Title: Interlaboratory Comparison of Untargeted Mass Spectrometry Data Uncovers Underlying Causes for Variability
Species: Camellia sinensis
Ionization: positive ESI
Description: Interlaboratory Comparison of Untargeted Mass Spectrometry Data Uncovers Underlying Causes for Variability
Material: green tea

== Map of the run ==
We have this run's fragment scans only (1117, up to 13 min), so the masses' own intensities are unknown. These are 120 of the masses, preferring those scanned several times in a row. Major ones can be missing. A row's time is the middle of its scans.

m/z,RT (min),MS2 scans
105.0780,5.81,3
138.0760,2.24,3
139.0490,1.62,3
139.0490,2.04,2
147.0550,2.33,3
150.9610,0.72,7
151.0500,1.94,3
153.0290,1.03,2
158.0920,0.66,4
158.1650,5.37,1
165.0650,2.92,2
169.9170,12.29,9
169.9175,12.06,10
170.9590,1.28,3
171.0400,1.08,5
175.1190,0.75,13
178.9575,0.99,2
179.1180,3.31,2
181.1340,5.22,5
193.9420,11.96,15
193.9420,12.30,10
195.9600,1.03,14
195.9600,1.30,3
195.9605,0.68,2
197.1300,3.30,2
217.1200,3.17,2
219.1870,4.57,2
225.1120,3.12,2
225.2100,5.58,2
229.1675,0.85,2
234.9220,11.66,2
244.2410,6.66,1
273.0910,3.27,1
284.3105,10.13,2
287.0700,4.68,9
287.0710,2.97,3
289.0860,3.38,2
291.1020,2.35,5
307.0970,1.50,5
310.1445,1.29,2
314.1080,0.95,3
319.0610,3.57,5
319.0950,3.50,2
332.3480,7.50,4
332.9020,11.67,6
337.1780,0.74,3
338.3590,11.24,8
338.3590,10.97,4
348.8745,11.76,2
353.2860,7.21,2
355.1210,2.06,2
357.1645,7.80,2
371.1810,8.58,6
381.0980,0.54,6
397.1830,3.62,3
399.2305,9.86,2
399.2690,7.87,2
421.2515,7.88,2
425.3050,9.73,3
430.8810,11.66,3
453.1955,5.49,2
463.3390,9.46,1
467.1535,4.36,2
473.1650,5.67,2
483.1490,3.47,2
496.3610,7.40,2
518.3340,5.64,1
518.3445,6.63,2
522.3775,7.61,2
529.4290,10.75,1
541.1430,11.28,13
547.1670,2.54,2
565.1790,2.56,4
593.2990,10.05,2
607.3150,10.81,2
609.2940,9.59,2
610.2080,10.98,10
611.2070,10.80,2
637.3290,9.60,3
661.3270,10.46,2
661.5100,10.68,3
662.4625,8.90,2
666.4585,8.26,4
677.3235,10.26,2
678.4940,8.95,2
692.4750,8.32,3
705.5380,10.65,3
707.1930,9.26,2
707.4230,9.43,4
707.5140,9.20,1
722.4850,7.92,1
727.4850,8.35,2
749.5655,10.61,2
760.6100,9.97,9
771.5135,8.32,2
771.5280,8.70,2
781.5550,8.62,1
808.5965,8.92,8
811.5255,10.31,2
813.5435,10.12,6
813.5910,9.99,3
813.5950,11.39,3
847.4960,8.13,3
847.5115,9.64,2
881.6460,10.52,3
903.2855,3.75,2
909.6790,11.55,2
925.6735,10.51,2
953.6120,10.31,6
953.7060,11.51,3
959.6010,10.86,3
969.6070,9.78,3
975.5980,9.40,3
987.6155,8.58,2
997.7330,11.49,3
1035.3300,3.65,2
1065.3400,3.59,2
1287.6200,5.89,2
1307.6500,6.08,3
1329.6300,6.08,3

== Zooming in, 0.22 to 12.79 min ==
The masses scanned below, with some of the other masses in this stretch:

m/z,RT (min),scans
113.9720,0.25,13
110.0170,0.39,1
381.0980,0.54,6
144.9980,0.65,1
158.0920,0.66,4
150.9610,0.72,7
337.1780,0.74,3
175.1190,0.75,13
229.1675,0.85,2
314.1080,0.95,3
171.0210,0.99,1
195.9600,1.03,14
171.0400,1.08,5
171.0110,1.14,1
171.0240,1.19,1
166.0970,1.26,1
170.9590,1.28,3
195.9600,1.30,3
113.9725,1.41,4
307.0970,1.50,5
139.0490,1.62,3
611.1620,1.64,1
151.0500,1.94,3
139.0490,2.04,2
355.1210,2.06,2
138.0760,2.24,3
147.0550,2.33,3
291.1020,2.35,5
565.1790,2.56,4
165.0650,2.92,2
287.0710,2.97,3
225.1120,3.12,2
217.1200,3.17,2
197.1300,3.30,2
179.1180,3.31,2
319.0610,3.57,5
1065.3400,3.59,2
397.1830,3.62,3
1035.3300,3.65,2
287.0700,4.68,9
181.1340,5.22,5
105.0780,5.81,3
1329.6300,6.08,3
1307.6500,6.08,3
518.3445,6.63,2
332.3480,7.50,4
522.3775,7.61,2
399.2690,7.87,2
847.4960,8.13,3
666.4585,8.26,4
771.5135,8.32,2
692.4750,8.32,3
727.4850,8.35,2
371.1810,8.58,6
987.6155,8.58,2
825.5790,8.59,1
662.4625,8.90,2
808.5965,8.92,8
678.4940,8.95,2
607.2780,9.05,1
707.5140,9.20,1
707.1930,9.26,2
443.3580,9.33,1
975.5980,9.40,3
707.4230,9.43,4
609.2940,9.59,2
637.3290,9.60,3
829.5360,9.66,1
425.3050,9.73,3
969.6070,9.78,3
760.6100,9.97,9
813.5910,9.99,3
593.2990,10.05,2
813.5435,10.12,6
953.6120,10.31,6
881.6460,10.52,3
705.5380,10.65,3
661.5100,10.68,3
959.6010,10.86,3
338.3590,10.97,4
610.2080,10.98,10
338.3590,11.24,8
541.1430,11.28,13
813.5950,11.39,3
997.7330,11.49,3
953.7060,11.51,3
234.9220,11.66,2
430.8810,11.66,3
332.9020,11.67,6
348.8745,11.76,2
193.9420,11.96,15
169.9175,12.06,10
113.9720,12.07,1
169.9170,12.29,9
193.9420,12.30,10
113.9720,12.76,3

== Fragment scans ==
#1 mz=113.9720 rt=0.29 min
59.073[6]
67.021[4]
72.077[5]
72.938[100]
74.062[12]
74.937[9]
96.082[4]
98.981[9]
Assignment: Reads as inorganic or metal-containing ion.

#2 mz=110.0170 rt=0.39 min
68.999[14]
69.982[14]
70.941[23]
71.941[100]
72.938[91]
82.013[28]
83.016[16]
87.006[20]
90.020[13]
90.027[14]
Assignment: Reads as inorganic or metal-containing ion.

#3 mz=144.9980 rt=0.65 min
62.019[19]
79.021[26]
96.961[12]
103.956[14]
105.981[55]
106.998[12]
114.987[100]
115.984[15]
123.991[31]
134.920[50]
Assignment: Reads as inorganic or metal-containing ion.

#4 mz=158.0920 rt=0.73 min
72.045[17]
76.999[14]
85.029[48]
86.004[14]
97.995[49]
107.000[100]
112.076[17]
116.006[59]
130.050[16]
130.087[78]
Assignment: Ion formula probably C6H12N3O2+. The call may need more than this one scan.

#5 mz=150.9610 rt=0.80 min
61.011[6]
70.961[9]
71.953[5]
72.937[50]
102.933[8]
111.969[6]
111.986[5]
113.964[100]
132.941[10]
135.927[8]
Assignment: Reads as inorganic or metal-containing ion.

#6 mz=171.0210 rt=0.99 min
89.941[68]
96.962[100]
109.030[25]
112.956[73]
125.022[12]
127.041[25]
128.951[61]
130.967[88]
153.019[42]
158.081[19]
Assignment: Reads as inorganic or metal-containing ion.

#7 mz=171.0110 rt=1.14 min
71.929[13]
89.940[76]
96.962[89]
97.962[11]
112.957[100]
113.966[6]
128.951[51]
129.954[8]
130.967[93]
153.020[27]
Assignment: Reads as inorganic or metal-containing ion.

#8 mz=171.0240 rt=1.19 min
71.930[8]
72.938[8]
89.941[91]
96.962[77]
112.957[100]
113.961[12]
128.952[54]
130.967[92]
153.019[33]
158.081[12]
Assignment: Reads as inorganic or metal-containing ion.

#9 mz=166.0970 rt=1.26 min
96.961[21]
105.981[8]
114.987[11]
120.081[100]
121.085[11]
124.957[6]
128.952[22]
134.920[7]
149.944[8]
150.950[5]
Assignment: Ion formula probably C8H12N3O+. This scan alone may not settle the call.

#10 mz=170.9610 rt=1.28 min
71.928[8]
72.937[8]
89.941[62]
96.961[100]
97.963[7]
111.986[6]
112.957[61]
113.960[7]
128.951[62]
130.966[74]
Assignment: Reads as inorganic or metal-containing ion.

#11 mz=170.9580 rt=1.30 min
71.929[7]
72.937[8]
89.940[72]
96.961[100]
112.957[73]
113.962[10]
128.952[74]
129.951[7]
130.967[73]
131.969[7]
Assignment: Reads as inorganic or metal-containing ion.

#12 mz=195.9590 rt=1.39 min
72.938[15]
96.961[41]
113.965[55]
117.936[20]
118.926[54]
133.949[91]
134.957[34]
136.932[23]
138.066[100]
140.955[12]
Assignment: Reads as inorganic or metal-containing ion.

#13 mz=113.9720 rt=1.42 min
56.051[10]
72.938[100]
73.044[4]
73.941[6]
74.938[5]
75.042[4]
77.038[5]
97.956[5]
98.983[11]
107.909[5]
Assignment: Reads as inorganic or metal-containing ion.

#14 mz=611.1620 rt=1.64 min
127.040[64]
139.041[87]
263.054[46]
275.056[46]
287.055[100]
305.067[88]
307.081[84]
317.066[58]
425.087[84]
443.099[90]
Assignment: Ion formula probably C27H31O16+. This scan alone may not settle the call.
Peak formulas, by exact mass:
  127.040: C6H7O3+
  263.054: C13H11O6+
  275.056: C14H11O6+
  287.055: C15H11O6+
  305.067: C15H13O7+
  307.081: C15H15O7+
  317.066: C16H13O7+

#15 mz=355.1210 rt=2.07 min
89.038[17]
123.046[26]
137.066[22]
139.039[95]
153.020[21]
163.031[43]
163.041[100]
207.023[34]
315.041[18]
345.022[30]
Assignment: Ion formula probably C20H19O6+. Some main peaks are unassigned, so the spectrum may be mixed.

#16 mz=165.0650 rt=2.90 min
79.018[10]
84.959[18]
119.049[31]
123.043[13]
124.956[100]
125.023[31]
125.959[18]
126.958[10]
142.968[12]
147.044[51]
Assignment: Reads as inorganic or metal-containing ion. This scan alone may not settle the call.

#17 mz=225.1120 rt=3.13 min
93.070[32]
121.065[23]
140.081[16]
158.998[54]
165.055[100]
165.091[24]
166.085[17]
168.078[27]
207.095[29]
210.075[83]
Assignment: C12H17O4+; most likely C12H16O4 as [M+H]+. No structure assigned.

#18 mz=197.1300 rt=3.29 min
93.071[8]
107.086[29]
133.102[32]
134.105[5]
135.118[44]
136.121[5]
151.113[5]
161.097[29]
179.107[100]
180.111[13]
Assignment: Ion formula probably C10H17N2O2+.

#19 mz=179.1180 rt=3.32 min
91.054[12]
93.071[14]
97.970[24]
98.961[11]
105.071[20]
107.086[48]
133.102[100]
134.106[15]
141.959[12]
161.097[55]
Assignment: The ion is C10H15N2O+.

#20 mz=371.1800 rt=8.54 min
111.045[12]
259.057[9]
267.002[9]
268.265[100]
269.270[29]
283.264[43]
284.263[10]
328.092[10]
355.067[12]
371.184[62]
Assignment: Reads as siloxane background ion. This scan alone may not settle the call.

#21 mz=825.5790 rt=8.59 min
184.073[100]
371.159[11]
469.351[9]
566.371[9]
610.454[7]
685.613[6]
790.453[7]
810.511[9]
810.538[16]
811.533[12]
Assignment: C45H82N2O9P+; most likely C45H78NO9P as [M+NH4]+. No structure assigned.
Peak formulas, by exact mass:
  184.073: C5H15NO4P+

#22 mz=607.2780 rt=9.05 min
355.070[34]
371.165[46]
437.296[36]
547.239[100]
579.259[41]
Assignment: Reads as siloxane background ion. This scan alone may not settle the call.

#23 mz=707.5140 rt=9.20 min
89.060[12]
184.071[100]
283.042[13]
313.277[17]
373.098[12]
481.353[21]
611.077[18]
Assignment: Ion formula probably C40H72N2O6P+.

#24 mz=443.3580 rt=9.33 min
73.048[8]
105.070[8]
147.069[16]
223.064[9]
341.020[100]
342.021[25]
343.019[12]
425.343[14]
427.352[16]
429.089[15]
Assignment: Reads as siloxane background ion.

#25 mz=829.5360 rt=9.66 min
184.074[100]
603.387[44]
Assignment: Reads as siloxane background ion. This scan alone may not settle the call.

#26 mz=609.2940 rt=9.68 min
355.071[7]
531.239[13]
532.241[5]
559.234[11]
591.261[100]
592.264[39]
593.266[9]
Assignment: Reads as siloxane background ion. This scan alone may not settle the call.

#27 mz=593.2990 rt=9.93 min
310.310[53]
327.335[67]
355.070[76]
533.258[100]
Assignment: Reads as siloxane background ion. This scan alone may not settle the call.

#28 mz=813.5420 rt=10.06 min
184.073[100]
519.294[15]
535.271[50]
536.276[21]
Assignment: Reads as siloxane background ion. This scan alone may not settle the call.

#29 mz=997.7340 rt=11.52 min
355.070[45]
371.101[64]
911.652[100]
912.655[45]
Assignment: Reads as siloxane background ion. This scan alone may not settle the call.

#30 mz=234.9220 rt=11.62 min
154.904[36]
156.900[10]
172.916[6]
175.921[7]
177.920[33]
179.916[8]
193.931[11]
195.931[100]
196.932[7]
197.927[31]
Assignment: Reads as inorganic or metal-containing ion.

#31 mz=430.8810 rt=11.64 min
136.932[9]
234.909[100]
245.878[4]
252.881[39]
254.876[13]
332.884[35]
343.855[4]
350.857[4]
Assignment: Reads as inorganic or metal-containing ion.

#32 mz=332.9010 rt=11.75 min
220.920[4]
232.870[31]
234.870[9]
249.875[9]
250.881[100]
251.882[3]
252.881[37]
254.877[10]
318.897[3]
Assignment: Reads as inorganic or metal-containing ion.

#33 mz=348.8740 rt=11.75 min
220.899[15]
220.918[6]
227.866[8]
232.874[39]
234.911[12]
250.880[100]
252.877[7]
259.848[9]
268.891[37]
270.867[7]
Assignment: Reads as inorganic or metal-containing ion.

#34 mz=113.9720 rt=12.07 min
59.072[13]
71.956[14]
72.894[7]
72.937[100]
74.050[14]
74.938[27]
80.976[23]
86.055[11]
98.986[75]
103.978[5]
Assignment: Reads as inorganic or metal-containing ion.

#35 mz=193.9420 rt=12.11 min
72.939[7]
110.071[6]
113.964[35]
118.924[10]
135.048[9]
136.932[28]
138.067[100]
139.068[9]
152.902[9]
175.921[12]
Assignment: Reads as inorganic or metal-containing ion.

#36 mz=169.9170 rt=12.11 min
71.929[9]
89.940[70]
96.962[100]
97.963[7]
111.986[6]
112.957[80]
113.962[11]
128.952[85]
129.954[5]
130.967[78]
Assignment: Reads as inorganic or metal-containing ion.

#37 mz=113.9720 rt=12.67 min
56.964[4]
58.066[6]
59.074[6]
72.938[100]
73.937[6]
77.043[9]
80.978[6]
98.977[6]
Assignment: Reads as inorganic or metal-containing ion.

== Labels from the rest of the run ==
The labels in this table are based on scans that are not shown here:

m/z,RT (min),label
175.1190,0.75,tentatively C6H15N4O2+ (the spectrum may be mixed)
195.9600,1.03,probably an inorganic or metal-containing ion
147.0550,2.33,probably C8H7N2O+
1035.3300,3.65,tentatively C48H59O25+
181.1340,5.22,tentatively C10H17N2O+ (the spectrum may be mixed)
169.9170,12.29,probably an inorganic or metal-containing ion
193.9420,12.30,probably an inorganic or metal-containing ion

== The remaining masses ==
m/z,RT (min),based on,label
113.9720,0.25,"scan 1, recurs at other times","probably an inorganic or metal-containing ion (perhaps background, or a peak's tail)"
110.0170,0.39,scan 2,probably an inorganic or metal-containing ion
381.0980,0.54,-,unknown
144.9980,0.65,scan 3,probably an inorganic or metal-containing ion
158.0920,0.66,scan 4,tentatively C6H12N3O2+
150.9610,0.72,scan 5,probably an inorganic or metal-containing ion
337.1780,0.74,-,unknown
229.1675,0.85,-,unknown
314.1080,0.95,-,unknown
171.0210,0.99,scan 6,probably an inorganic or metal-containing ion
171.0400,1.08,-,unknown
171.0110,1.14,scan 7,probably an inorganic or metal-containing ion
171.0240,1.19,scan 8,probably an inorganic or metal-containing ion
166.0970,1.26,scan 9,tentatively C8H12N3O+
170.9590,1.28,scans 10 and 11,probably an inorganic or metal-containing ion
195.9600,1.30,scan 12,probably an inorganic or metal-containing ion
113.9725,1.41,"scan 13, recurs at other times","probably an inorganic or metal-containing ion (perhaps background, or a peak's tail)"
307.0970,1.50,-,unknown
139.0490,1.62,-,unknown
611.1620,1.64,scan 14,tentatively C27H31O16+
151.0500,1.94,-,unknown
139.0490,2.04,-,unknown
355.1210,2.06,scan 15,tentatively C20H19O6+ (the spectrum may be mixed)
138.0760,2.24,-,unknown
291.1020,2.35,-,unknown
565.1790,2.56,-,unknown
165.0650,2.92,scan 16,probably an inorganic or metal-containing ion
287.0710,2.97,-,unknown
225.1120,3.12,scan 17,probably C12H16O4 [M+H]+
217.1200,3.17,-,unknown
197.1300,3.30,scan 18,tentatively C10H17N2O2+
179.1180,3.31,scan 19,probably C10H15N2O+
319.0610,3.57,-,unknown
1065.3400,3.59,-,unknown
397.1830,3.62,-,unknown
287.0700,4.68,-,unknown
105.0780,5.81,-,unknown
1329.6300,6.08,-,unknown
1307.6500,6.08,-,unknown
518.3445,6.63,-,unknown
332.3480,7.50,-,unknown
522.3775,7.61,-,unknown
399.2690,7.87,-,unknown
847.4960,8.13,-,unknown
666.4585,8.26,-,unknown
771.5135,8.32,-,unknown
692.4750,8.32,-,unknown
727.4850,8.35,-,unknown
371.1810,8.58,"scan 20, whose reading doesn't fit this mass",unknown
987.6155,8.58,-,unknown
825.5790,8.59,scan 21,probably C45H78NO9P [M+NH4]+
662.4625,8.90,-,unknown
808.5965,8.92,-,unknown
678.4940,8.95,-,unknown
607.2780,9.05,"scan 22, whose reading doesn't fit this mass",unknown
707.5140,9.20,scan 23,tentatively C40H72N2O6P+
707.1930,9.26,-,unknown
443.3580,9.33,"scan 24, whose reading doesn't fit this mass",unknown
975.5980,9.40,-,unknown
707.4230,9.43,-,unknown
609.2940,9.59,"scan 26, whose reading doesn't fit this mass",unknown
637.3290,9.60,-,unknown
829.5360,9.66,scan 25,probably a siloxane background ion
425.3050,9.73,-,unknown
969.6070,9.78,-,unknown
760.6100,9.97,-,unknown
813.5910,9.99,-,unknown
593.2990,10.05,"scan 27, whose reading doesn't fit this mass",unknown
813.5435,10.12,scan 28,probably a siloxane background ion
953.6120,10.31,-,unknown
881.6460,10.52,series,"likely a PEG-type polymer or detergent, in a series 44.026 Da apart in neutral mass"
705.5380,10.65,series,"likely a PEG-type polymer or detergent, in a series 44.026 Da apart in neutral mass"
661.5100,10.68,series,"likely a PEG-type polymer or detergent, in a series 44.026 Da apart in neutral mass"
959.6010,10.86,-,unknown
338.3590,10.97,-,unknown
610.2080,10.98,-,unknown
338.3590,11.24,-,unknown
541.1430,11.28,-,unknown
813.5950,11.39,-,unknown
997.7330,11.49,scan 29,probably a siloxane background ion
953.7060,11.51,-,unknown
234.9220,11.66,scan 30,probably an inorganic or metal-containing ion
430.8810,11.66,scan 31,probably an inorganic or metal-containing ion
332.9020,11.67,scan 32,probably an inorganic or metal-containing ion
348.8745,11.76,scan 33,probably an inorganic or metal-containing ion
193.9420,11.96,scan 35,probably an inorganic or metal-containing ion
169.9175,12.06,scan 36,probably an inorganic or metal-containing ion
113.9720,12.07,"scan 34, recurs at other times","probably an inorganic or metal-containing ion (perhaps background, or a peak's tail)"
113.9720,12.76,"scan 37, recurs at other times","probably an inorganic or metal-containing ion (perhaps background, or a peak's tail)"